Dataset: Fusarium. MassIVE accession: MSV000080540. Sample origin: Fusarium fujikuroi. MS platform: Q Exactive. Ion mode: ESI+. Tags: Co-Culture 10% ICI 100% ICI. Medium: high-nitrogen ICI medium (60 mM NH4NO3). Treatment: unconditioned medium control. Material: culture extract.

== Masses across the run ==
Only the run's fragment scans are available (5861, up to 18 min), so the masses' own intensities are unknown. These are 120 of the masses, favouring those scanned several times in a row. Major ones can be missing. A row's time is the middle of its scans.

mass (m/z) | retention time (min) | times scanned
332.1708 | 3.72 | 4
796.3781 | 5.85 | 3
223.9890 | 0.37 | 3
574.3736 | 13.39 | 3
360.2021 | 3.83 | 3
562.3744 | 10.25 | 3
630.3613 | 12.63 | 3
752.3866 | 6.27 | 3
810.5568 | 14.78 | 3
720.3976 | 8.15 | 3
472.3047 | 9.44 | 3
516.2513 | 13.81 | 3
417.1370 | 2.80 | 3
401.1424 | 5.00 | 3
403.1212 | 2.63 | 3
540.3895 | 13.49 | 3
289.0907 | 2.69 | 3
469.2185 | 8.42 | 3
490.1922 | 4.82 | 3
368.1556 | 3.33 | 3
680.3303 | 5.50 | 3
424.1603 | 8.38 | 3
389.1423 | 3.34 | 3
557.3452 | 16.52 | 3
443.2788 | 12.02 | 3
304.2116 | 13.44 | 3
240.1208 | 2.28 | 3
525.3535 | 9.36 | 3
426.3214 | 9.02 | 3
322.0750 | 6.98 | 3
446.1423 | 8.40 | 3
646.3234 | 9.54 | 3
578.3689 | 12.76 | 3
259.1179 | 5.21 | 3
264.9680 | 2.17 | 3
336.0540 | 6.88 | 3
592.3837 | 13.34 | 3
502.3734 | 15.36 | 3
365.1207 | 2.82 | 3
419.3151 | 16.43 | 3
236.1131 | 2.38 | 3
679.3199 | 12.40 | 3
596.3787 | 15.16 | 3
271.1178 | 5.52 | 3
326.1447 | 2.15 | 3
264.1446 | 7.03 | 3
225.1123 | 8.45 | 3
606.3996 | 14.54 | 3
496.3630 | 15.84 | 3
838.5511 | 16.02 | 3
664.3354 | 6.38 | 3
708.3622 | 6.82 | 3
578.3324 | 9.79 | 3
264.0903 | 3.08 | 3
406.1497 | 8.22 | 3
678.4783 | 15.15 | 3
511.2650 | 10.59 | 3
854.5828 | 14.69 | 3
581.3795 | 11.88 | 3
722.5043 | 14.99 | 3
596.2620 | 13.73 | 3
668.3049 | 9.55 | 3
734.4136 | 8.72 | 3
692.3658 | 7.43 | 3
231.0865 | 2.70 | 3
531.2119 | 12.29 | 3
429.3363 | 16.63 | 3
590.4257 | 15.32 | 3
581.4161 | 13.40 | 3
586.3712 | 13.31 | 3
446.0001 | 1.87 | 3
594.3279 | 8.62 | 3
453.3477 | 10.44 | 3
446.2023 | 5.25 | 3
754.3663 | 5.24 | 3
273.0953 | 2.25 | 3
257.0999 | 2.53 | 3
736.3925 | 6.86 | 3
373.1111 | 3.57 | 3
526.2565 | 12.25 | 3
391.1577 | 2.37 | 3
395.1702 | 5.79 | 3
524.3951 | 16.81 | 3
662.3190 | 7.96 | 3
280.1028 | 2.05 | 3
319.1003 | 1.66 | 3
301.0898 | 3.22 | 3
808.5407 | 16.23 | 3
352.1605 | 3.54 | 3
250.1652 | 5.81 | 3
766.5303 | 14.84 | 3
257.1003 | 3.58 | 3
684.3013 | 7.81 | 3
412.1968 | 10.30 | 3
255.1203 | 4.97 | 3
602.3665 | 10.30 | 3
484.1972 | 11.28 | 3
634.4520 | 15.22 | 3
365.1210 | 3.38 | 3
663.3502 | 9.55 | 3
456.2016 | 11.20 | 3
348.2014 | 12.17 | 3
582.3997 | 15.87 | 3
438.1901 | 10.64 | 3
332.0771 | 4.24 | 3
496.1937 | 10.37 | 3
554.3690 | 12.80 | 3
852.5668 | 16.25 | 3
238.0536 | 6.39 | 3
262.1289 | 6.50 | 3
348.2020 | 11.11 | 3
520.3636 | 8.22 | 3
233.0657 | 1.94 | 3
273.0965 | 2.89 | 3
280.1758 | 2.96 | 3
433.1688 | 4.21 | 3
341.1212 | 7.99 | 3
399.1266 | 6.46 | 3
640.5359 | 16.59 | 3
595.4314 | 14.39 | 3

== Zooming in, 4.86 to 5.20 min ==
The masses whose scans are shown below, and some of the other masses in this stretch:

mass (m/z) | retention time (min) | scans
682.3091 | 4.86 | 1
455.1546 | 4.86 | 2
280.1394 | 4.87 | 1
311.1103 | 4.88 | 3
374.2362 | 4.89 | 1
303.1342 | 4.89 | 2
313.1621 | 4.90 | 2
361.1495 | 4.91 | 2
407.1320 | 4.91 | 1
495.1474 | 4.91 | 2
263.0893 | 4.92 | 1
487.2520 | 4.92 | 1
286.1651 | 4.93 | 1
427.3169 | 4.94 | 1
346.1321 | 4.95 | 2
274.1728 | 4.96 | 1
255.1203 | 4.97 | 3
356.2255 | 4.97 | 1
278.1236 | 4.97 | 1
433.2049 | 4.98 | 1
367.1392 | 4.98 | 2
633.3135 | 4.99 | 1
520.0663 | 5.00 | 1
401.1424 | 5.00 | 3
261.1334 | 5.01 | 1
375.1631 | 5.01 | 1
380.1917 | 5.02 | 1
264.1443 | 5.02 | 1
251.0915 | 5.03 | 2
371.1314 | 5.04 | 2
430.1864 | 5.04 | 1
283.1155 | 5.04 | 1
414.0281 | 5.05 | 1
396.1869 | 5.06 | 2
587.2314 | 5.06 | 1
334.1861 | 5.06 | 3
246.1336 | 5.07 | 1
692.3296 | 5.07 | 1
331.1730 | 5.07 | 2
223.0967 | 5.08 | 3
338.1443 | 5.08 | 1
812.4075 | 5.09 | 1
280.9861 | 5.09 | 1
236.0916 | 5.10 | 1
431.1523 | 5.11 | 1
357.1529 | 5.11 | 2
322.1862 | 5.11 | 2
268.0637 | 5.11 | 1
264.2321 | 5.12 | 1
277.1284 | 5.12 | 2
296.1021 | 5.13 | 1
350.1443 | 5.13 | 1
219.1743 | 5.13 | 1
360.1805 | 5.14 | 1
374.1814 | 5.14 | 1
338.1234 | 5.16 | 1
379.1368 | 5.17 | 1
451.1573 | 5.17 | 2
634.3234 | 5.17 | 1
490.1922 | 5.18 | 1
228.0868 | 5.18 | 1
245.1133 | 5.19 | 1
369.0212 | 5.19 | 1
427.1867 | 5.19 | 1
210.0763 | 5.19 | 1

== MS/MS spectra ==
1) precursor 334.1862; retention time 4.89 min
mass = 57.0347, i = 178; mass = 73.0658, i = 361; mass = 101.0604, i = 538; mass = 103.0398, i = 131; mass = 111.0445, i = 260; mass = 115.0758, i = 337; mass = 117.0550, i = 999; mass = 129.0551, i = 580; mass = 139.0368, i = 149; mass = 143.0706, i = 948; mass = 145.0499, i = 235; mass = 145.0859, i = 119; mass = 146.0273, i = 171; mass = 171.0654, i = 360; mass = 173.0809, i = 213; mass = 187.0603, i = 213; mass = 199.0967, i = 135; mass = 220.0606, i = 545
Tentative composition C15H28NO7+.
Fragment ions: 73.0658 = C4H9O+ | 101.0604 = C5H9O2+ | 103.0398 = C4H7O3+ | 111.0445 = C6H7O2+ | 115.0758 = C6H11O2+ | 117.0550 = C5H9O3+ | 129.0551 = C6H9O3+ | 145.0499 = C6H9O4+ | 145.0859 = C7H13O3+ | 171.0654 = C8H11O4+ | 173.0809 = C8H13O4+ | 187.0603 = C8H11O5+ | 199.0967 = C10H15O4+

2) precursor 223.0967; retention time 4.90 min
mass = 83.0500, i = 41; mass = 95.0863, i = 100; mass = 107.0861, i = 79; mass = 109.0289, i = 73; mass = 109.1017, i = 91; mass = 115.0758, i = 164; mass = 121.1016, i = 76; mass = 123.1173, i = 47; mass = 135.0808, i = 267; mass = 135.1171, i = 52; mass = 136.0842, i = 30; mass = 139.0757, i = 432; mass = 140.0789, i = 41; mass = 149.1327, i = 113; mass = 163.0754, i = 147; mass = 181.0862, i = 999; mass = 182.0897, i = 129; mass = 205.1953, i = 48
C12H15O4+; most likely C12H14O4 as [M+H]+. No structure assigned.
Fragment ions: 83.0500 = C5H7O+ | 95.0863 = C7H11+ | 107.0861 = C8H11+ | 109.0289 = C6H5O2+ | 109.1017 = C8H13+ | 115.0758 = C6H11O2+ | 121.1016 = C9H13+ | 123.1173 = C9H15+ loss of C3O4 | 135.0808 = C9H11O+ loss of C3H4O3 | 135.1171 = C10H15+ loss of C2O4 | 139.0757 = C8H11O2+ loss of C4H4O2 | 163.0754 = C10H11O2+ loss of C2H4O2 | 181.0862 = C10H13O3+ loss of C2H2O

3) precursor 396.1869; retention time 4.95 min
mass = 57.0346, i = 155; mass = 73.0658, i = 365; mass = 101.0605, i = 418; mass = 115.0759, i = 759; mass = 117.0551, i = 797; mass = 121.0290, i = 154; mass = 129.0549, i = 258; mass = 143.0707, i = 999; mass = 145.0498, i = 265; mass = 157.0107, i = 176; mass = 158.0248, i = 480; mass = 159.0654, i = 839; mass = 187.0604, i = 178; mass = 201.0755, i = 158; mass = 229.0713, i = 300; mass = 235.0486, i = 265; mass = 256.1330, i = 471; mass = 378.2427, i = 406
Tentative composition C16H30NO10+.
Fragment ions: 57.0346 = C3H5O+ | 73.0658 = C4H9O+ | 101.0605 = C5H9O2+ | 115.0759 = C6H11O2+ | 117.0551 = C5H9O3+ | 121.0290 = C7H5O2+ | 129.0549 = C6H9O3+ | 145.0498 = C6H9O4+ | 159.0654 = C7H11O4+ | 187.0604 = C8H11O5+ | 201.0755 = C9H13O5+

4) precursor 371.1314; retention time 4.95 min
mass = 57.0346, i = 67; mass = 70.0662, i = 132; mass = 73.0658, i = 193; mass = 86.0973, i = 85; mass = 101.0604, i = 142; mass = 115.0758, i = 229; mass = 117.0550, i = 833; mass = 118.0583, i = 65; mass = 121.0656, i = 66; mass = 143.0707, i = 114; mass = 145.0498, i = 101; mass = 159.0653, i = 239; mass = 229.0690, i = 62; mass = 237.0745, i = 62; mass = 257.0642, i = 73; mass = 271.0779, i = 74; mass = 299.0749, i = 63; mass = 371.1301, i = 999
By mass alone: 121.0656 C8H9O+, 117.0550 C5H9O3+, 115.0758 C6H11O2+, 101.0604 C5H9O2+, 86.0973 C5H12N+, 73.0658 C4H9O+.

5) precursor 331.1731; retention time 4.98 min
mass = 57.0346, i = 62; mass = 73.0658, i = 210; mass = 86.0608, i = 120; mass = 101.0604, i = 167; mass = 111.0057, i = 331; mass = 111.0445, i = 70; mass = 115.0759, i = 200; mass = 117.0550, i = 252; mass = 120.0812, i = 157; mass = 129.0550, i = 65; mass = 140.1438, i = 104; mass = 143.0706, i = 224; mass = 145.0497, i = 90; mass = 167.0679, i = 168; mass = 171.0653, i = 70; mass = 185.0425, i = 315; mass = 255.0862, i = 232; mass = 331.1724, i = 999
By mass alone: 140.1438 C9H18N+, 129.0550 C6H9O3+, 120.0812 C8H10N+, 117.0550 C5H9O3+, 115.0759 C6H11O2+, 111.0445 C6H7O2+, 101.0604 C5H9O2+, 86.0608 C4H8NO+, 73.0658 C4H9O+. Often a marker: 120.0812 (phenylalanine immonium); isomers are possible.

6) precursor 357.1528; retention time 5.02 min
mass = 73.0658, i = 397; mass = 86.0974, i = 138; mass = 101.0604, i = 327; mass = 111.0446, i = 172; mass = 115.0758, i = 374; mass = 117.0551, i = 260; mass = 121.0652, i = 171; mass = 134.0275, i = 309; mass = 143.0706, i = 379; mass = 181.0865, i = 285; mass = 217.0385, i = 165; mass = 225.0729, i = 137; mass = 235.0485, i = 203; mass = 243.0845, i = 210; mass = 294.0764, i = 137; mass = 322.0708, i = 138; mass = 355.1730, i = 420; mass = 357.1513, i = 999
By mass alone: 121.0652 C8H9O+, 117.0551 C5H9O3+, 115.0758 C6H11O2+, 111.0446 C6H7O2+, 101.0604 C5H9O2+, 86.0974 C5H12N+, 73.0658 C4H9O+. Often a marker: 86.0974 (leucine or isoleucine immonium); isomers are possible.

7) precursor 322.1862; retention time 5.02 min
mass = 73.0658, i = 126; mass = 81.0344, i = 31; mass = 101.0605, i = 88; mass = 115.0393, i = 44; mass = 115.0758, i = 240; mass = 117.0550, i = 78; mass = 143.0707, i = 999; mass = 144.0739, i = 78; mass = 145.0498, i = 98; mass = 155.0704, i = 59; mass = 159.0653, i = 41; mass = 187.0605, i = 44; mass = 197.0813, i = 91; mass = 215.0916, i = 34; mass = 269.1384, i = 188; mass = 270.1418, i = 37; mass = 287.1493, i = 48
C14H28NO7+; most likely C14H24O7 as [M+NH4]+. No structure assigned.
Fragment ions: 73.0658 = C4H9O+ | 101.0605 = C5H9O2+ | 115.0393 = C5H7O3+ | 115.0758 = C6H11O2+ | 117.0550 = C5H9O3+ | 145.0498 = C6H9O4+ | 155.0704 = C8H11O3+ | 159.0653 = C7H11O4+ | 269.1384 = C14H21O5+ loss of 2 H2O + NH3 | 287.1493 = C14H23O6+ loss of H2O + NH3

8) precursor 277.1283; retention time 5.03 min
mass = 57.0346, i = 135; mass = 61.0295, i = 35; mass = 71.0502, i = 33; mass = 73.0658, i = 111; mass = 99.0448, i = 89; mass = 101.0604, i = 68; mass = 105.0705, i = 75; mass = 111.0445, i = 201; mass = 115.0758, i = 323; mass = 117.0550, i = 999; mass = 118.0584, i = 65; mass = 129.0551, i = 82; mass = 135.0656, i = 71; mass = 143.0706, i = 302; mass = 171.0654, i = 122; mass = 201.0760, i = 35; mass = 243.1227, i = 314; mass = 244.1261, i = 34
C12H21O7+; most likely C12H20O7 as [M+H]+. No structure assigned.
Fragment ions: 57.0346 = C3H5O+ | 73.0658 = C4H9O+ | 99.0448 = C5H7O2+ | 101.0604 = C5H9O2+ | 105.0705 = C8H9+ | 111.0445 = C6H7O2+ | 115.0758 = C6H11O2+ | 117.0550 = C5H9O3+ | 129.0551 = C6H9O3+ | 135.0656 = C5H11O4+ | 171.0654 = C8H11O4+

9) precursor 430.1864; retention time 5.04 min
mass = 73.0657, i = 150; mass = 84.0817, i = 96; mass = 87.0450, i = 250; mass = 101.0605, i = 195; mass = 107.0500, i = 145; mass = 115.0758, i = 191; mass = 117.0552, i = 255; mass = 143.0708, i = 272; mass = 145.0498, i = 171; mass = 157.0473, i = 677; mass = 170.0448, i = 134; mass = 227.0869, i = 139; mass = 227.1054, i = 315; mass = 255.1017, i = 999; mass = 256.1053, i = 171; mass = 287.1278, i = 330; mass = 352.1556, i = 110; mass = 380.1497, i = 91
C23H28NO7+; most likely C23H27NO7 as [M+H]+. No structure assigned.
Fragment ions: 73.0657 = C4H9O+ | 84.0817 = C5H10N+ | 87.0450 = C4H7O2+ | 101.0605 = C5H9O2+ | 107.0500 = C7H7O+ | 115.0758 = C6H11O2+ | 117.0552 = C5H9O3+ | 145.0498 = C6H9O4+ | 170.0448 = C7H8NO4+ | 227.0869 = C18H11+ | 255.1017 = C16H15O3+ | 287.1278 = C17H19O4+ | 352.1556 = C21H22NO4+ loss of C2H6O3 | 380.1497 = C22H22NO5+

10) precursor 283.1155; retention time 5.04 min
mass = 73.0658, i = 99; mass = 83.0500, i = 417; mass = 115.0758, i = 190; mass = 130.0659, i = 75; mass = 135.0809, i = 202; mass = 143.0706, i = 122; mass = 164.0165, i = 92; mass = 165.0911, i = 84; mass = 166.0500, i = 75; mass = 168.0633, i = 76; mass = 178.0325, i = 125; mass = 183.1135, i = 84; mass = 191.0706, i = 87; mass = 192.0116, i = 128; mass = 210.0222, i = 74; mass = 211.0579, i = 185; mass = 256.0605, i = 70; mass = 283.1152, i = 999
By mass alone: 130.0659 C9H8N+, 115.0758 C6H11O2+, 83.0500 C5H7O+. Often a marker: 130.0659 (indole methylene); isomers are possible.

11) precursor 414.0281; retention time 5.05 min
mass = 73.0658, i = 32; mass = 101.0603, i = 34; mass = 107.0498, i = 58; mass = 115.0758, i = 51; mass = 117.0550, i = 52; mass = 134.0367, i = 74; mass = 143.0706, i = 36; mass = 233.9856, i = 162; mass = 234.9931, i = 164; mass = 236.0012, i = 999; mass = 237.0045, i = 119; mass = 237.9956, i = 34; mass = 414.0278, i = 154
By mass alone: 117.0550 C5H9O3+, 115.0758 C6H11O2+, 107.0498 C7H7O+. Formula candidates: C19H12NO8S+, score 0.15; C15H12NO13+, score 0.14; C13H13NNaO13+, score 0.09.

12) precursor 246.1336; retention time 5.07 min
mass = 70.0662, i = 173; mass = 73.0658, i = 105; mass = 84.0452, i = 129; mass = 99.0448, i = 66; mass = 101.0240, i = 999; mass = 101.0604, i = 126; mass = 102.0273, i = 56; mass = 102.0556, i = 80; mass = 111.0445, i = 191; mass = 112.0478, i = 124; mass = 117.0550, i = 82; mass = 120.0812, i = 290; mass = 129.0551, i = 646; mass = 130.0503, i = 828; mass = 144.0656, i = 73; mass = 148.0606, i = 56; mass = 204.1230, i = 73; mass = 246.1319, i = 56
C11H20NO5+; most likely C11H19NO5 as [M+H]+. No structure assigned.
Fragment ions: 70.0662 = C4H8N+ | 73.0658 = C4H9O+ | 84.0452 = C4H6NO+ | 99.0448 = C5H7O2+ | 101.0240 = C4H5O3+ | 101.0604 = C5H9O2+ | 102.0556 = C4H8NO2+ | 111.0445 = C6H7O2+ | 117.0550 = C5H9O3+ | 120.0812 = C8H10N+ | 129.0551 = C6H9O3+ | 130.0503 = C5H8NO3+ | 144.0656 = C6H10NO3+ | 148.0606 = C5H10NO4+ loss of C6H10O | 204.1230 = C9H18NO4+ loss of C2H2O

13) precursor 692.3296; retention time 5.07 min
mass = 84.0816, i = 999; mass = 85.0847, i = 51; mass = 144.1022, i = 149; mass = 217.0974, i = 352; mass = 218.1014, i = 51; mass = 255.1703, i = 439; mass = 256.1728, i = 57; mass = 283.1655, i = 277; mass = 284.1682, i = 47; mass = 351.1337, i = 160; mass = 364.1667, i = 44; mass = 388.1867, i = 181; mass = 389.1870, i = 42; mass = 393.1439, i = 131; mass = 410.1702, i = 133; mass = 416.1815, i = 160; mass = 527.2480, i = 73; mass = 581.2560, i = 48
By mass alone: 144.1022 C7H14NO2+, 84.0816 C5H10N+. Often a marker: 84.0816 (lysine or pipecolate immonium); isomers are possible.

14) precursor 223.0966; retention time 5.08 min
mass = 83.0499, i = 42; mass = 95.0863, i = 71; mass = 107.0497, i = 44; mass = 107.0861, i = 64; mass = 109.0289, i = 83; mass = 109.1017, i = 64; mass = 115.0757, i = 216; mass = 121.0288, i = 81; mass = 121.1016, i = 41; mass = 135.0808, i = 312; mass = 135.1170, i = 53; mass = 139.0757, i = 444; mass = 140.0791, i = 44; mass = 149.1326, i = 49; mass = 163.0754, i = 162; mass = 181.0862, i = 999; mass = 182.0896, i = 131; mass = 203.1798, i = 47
C12H15O4+; most likely C12H14O4 as [M+H]+. No structure assigned.
Fragment ions: 83.0499 = C5H7O+ | 95.0863 = C7H11+ | 107.0497 = C7H7O+ | 107.0861 = C8H11+ | 109.0289 = C6H5O2+ | 109.1017 = C8H13+ | 115.0757 = C6H11O2+ | 121.0288 = C7H5O2+ | 121.1016 = C9H13+ | 135.0808 = C9H11O+ loss of C3H4O3 | 135.1170 = C10H15+ loss of C2O4 | 139.0757 = C8H11O2+ loss of C4H4O2 | 163.0754 = C10H11O2+ loss of C2H4O2 | 181.0862 = C10H13O3+ loss of C2H2O

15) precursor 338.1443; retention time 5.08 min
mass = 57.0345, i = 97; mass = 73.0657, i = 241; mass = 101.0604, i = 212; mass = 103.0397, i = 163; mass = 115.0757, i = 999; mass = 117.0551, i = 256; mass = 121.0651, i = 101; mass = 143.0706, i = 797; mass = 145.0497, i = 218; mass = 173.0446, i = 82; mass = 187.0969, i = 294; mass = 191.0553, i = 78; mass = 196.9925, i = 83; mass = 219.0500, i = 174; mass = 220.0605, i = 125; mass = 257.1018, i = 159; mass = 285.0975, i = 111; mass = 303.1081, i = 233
Tentative composition C13H24NO9+.
Fragment ions: 57.0345 = C3H5O+ | 73.0657 = C4H9O+ | 101.0604 = C5H9O2+ | 103.0397 = C4H7O3+ | 115.0757 = C6H11O2+ | 117.0551 = C5H9O3+ | 121.0651 = C8H9O+ | 145.0497 = C6H9O4+ | 173.0446 = C7H9O5+ | 187.0969 = C9H15O4+ | 191.0553 = C7H11O6+ | 219.0500 = C8H11O7+ | 220.0605 = C11H10NO4+ | 257.1018 = C12H17O6+ | 285.0975 = C13H17O7+ loss of 2 H2O + NH3 | 303.1081 = C13H19O8+ loss of H2O + NH3

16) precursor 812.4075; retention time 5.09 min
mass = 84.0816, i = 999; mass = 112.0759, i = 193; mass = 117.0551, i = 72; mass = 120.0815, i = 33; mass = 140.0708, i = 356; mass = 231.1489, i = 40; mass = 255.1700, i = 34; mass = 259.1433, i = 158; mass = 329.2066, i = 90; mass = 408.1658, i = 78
By mass alone: 117.0551 C5H9O3+, 112.0759 C6H10NO+, 84.0816 C5H10N+. Often a marker: 84.0816 (lysine or pipecolate immonium); isomers are possible.

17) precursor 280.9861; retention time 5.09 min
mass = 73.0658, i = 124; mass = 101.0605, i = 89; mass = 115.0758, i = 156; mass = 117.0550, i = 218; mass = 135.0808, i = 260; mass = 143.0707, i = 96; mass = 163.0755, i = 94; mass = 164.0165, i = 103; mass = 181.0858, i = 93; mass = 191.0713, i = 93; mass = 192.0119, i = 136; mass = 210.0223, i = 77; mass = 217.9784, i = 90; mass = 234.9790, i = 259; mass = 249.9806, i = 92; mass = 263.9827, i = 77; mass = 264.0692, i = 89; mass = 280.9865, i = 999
By mass alone: 73.0658 C4H9O+.

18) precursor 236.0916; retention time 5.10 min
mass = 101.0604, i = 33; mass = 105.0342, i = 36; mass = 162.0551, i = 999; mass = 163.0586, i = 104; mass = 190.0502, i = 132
C12H14NO4+; most likely C12H13NO4 as [M+H]+. No structure assigned.
Fragment ions: 162.0551 = C9H8NO2+ loss of C3H6O2 | 190.0502 = C10H8NO3+ loss of C2H6O
Ranked candidates for C12H13NO4 [M+H]+: 0.11 CCOC(=O)CC1C(=O)Nc2ccc(O)cc21 (in silico) | 0.89 something else

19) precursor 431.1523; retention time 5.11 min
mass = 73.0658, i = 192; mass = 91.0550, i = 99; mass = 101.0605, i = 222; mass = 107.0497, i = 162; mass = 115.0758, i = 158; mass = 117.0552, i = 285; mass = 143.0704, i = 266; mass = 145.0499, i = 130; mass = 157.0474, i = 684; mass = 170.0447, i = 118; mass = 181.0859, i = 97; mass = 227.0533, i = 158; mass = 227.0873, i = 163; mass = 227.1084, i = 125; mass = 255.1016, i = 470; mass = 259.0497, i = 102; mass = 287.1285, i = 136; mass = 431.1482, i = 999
By mass alone: 117.0552 C5H9O3+, 115.0758 C6H11O2+, 107.0497 C7H7O+, 101.0605 C5H9O2+, 91.0550 C7H7+, 73.0658 C4H9O+.

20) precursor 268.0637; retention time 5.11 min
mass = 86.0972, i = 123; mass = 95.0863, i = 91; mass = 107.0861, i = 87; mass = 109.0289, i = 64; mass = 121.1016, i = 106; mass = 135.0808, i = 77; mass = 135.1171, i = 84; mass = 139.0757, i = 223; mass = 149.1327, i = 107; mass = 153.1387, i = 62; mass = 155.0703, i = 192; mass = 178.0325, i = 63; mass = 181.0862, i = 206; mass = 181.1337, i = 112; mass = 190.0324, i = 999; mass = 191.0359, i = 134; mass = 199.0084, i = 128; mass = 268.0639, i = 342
Formula candidates: C12H14NO4S+, score 0.81. The first would be C12H13NO4S as [M+H]+. Under C12H14NO4S+: fragments: 190.0324 C10H8NOS+, 181.0862 C10H13O3+, 178.0325 C9H8NOS+, 155.0703 C8H11O3+, 139.0757 C8H11O2+, 135.0808 C9H11O+, 121.1016 C9H13+, 109.0289 C6H5O2+, 107.0861 C8H11+, 95.0863 C7H11+.

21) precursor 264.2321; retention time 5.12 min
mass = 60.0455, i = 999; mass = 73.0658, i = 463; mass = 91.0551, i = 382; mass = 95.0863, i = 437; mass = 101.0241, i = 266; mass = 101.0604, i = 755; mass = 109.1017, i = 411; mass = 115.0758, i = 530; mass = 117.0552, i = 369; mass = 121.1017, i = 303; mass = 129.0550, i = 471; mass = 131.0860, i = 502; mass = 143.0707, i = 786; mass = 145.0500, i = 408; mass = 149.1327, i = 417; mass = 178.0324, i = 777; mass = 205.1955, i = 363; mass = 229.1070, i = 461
Tentative composition C17H30NO+.
Fragment ions: 60.0455 = C2H6NO+ | 73.0658 = C4H9O+ | 91.0551 = C7H7+ | 95.0863 = C7H11+ | 109.1017 = C8H13+ | 121.1017 = C9H13+ | 131.0860 = C10H11+ | 149.1327 = C11H17+ | 205.1955 = C15H25+ loss of C2H5NO

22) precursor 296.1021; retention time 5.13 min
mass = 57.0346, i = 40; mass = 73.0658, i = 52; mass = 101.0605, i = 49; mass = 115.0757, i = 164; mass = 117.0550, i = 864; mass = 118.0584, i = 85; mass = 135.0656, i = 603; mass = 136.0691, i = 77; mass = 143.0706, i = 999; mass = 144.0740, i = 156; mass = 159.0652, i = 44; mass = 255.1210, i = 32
By mass alone: 117.0550 C5H9O3+, 115.0757 C6H11O2+.

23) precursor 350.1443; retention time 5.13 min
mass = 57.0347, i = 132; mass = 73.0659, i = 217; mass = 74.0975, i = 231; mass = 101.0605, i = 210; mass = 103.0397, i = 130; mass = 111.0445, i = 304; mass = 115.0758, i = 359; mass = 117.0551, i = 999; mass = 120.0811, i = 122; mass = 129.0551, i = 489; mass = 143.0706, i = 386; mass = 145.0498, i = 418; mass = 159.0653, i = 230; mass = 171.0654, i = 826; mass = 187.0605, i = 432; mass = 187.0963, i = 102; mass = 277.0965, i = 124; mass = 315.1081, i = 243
Precursor loses H2O + NH3 to 315.1081. By mass alone: 129.0551 C6H9O3+, 120.0811 C8H10N+, 117.0551 C5H9O3+, 115.0758 C6H11O2+, 111.0445 C6H7O2+, 103.0397 C4H7O3+, 101.0605 C5H9O2+.

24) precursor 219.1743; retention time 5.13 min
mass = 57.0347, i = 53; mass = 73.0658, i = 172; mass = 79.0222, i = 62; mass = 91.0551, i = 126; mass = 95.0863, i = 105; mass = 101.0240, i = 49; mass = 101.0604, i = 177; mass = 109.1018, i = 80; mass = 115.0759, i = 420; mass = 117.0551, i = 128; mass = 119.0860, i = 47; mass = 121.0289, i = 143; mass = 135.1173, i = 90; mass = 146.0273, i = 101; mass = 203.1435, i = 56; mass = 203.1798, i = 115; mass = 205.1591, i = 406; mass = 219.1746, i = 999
The ion is C15H23O+. A better scan would help confirm this.

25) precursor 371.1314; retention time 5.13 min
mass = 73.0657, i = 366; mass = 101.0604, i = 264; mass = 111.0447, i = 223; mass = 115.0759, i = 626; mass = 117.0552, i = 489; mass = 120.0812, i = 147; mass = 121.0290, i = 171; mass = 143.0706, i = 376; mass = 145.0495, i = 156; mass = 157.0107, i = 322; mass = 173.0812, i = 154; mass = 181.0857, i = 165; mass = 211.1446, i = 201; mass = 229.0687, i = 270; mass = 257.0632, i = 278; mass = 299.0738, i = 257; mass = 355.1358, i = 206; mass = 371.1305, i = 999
By mass alone: 120.0812 C8H10N+, 117.0552 C5H9O3+, 115.0759 C6H11O2+, 111.0447 C6H7O2+, 101.0604 C5H9O2+, 73.0657 C4H9O+. Often a marker: 120.0812 (phenylalanine immonium); isomers are possible.

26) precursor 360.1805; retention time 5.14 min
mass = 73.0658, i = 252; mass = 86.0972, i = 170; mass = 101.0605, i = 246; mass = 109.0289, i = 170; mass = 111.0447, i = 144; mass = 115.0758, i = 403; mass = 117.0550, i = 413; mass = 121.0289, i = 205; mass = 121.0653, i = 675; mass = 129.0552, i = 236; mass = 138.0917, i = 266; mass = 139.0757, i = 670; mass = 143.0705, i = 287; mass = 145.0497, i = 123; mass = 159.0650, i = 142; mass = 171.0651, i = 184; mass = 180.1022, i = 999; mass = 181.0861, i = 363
Tentative composition C20H26NO5+.
Fragment ions: 73.0658 = C4H9O+ | 86.0972 = C5H12N+ | 101.0605 = C5H9O2+ | 109.0289 = C6H5O2+ | 111.0447 = C6H7O2+ | 115.0758 = C6H11O2+ | 117.0550 = C5H9O3+ | 121.0289 = C7H5O2+ | 121.0653 = C8H9O+ | 129.0552 = C6H9O3+ | 138.0917 = C8H12NO+ | 139.0757 = C8H11O2+ | 145.0497 = C6H9O4+ | 159.0650 = C7H11O4+ | 171.0651 = C8H11O4+ | 180.1022 = C10H14NO2+ | 181.0861 = C10H13O3+

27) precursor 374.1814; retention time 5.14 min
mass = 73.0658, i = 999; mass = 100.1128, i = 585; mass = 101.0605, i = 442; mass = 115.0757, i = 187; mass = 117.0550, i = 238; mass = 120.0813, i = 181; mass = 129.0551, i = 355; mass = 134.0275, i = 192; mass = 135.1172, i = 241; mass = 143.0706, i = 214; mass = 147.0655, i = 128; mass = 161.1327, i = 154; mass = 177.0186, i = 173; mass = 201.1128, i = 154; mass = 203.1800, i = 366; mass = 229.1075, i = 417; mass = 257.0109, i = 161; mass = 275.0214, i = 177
By mass alone: 161.1327 C12H17+, 135.1172 C10H15+, 129.0551 C6H9O3+, 120.0813 C8H10N+, 117.0550 C5H9O3+, 115.0757 C6H11O2+, 101.0605 C5H9O2+, 100.1128 C6H14N+. Often a marker: 120.0813 (phenylalanine immonium); isomers are possible. Formula candidates: C17H28NO8+, score 0.29.

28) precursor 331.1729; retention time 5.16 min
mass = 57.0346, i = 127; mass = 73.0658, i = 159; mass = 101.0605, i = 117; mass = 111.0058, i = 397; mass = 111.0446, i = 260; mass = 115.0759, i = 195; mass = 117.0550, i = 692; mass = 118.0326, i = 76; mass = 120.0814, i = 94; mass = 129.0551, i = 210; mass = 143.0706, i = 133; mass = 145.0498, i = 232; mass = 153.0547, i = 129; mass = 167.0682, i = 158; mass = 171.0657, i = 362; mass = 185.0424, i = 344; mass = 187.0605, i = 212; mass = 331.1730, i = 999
By mass alone: 129.0551 C6H9O3+, 120.0814 C8H10N+, 117.0550 C5H9O3+, 115.0759 C6H11O2+, 111.0446 C6H7O2+, 101.0605 C5H9O2+.

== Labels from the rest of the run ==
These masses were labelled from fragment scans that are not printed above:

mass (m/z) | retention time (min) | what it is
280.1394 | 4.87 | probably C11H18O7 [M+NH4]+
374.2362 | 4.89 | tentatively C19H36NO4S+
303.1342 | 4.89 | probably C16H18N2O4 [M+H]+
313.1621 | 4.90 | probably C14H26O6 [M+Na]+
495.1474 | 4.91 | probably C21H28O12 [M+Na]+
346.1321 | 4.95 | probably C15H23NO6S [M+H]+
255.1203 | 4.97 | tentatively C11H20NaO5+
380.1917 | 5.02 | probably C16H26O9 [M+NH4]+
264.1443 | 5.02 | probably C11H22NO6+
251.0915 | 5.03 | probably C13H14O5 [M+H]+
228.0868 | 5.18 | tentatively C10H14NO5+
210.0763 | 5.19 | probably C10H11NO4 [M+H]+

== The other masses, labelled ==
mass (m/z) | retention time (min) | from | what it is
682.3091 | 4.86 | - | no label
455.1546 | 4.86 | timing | probably [M+H-H2O]+ of the molecule that gives 495.1474 (C21H28O12)
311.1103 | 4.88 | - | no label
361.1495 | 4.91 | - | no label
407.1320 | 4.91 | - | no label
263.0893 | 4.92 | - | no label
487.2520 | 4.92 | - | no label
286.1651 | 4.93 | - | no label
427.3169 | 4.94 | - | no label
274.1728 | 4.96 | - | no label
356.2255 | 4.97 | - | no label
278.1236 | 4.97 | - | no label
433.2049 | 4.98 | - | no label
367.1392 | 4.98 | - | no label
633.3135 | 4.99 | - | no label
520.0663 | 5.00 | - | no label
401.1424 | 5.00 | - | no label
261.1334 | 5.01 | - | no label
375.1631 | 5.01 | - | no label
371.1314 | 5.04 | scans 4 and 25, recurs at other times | no label (perhaps background, or a peak's tail)
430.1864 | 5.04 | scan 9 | probably C23H27NO7 [M+H]+
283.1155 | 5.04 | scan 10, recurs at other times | no label (perhaps background, or a peak's tail)
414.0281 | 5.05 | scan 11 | no label
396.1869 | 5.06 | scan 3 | tentatively C16H30NO10+
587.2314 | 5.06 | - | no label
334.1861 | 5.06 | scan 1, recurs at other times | tentatively C15H28NO7+ (perhaps background, or a peak's tail)
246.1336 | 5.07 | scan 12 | probably C11H19NO5 [M+H]+
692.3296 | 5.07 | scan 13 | no label
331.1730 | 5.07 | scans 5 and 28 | no label
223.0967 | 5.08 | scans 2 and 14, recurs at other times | probably C12H14O4 [M+H]+ (perhaps background, or a peak's tail)
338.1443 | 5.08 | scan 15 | tentatively C13H24NO9+
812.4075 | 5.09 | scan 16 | no label
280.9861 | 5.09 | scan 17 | no label
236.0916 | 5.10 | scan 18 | probably C12H13NO4 [M+H]+
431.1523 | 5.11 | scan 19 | no label
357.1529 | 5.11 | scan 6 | no label
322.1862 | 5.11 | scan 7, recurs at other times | probably C14H24O7 [M+NH4]+ (perhaps background, or a peak's tail)
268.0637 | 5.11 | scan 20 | no label
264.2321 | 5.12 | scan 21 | tentatively C17H30NO+
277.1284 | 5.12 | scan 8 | probably C12H20O7 [M+H]+
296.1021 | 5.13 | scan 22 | no label
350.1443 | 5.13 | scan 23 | no label
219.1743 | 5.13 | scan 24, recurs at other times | probably C15H23O+ (perhaps background, or a peak's tail)
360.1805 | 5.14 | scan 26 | tentatively C20H26NO5+
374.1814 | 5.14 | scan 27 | no label
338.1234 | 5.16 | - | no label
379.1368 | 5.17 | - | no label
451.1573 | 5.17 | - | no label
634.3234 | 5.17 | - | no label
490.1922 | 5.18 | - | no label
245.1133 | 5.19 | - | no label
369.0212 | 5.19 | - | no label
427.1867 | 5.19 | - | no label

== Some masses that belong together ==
- At 4.91 min, 2 masses probably come from one molecule, C21H28O12: 495.1474 [M+Na]+ and 455.1546 [M+H-H2O]+.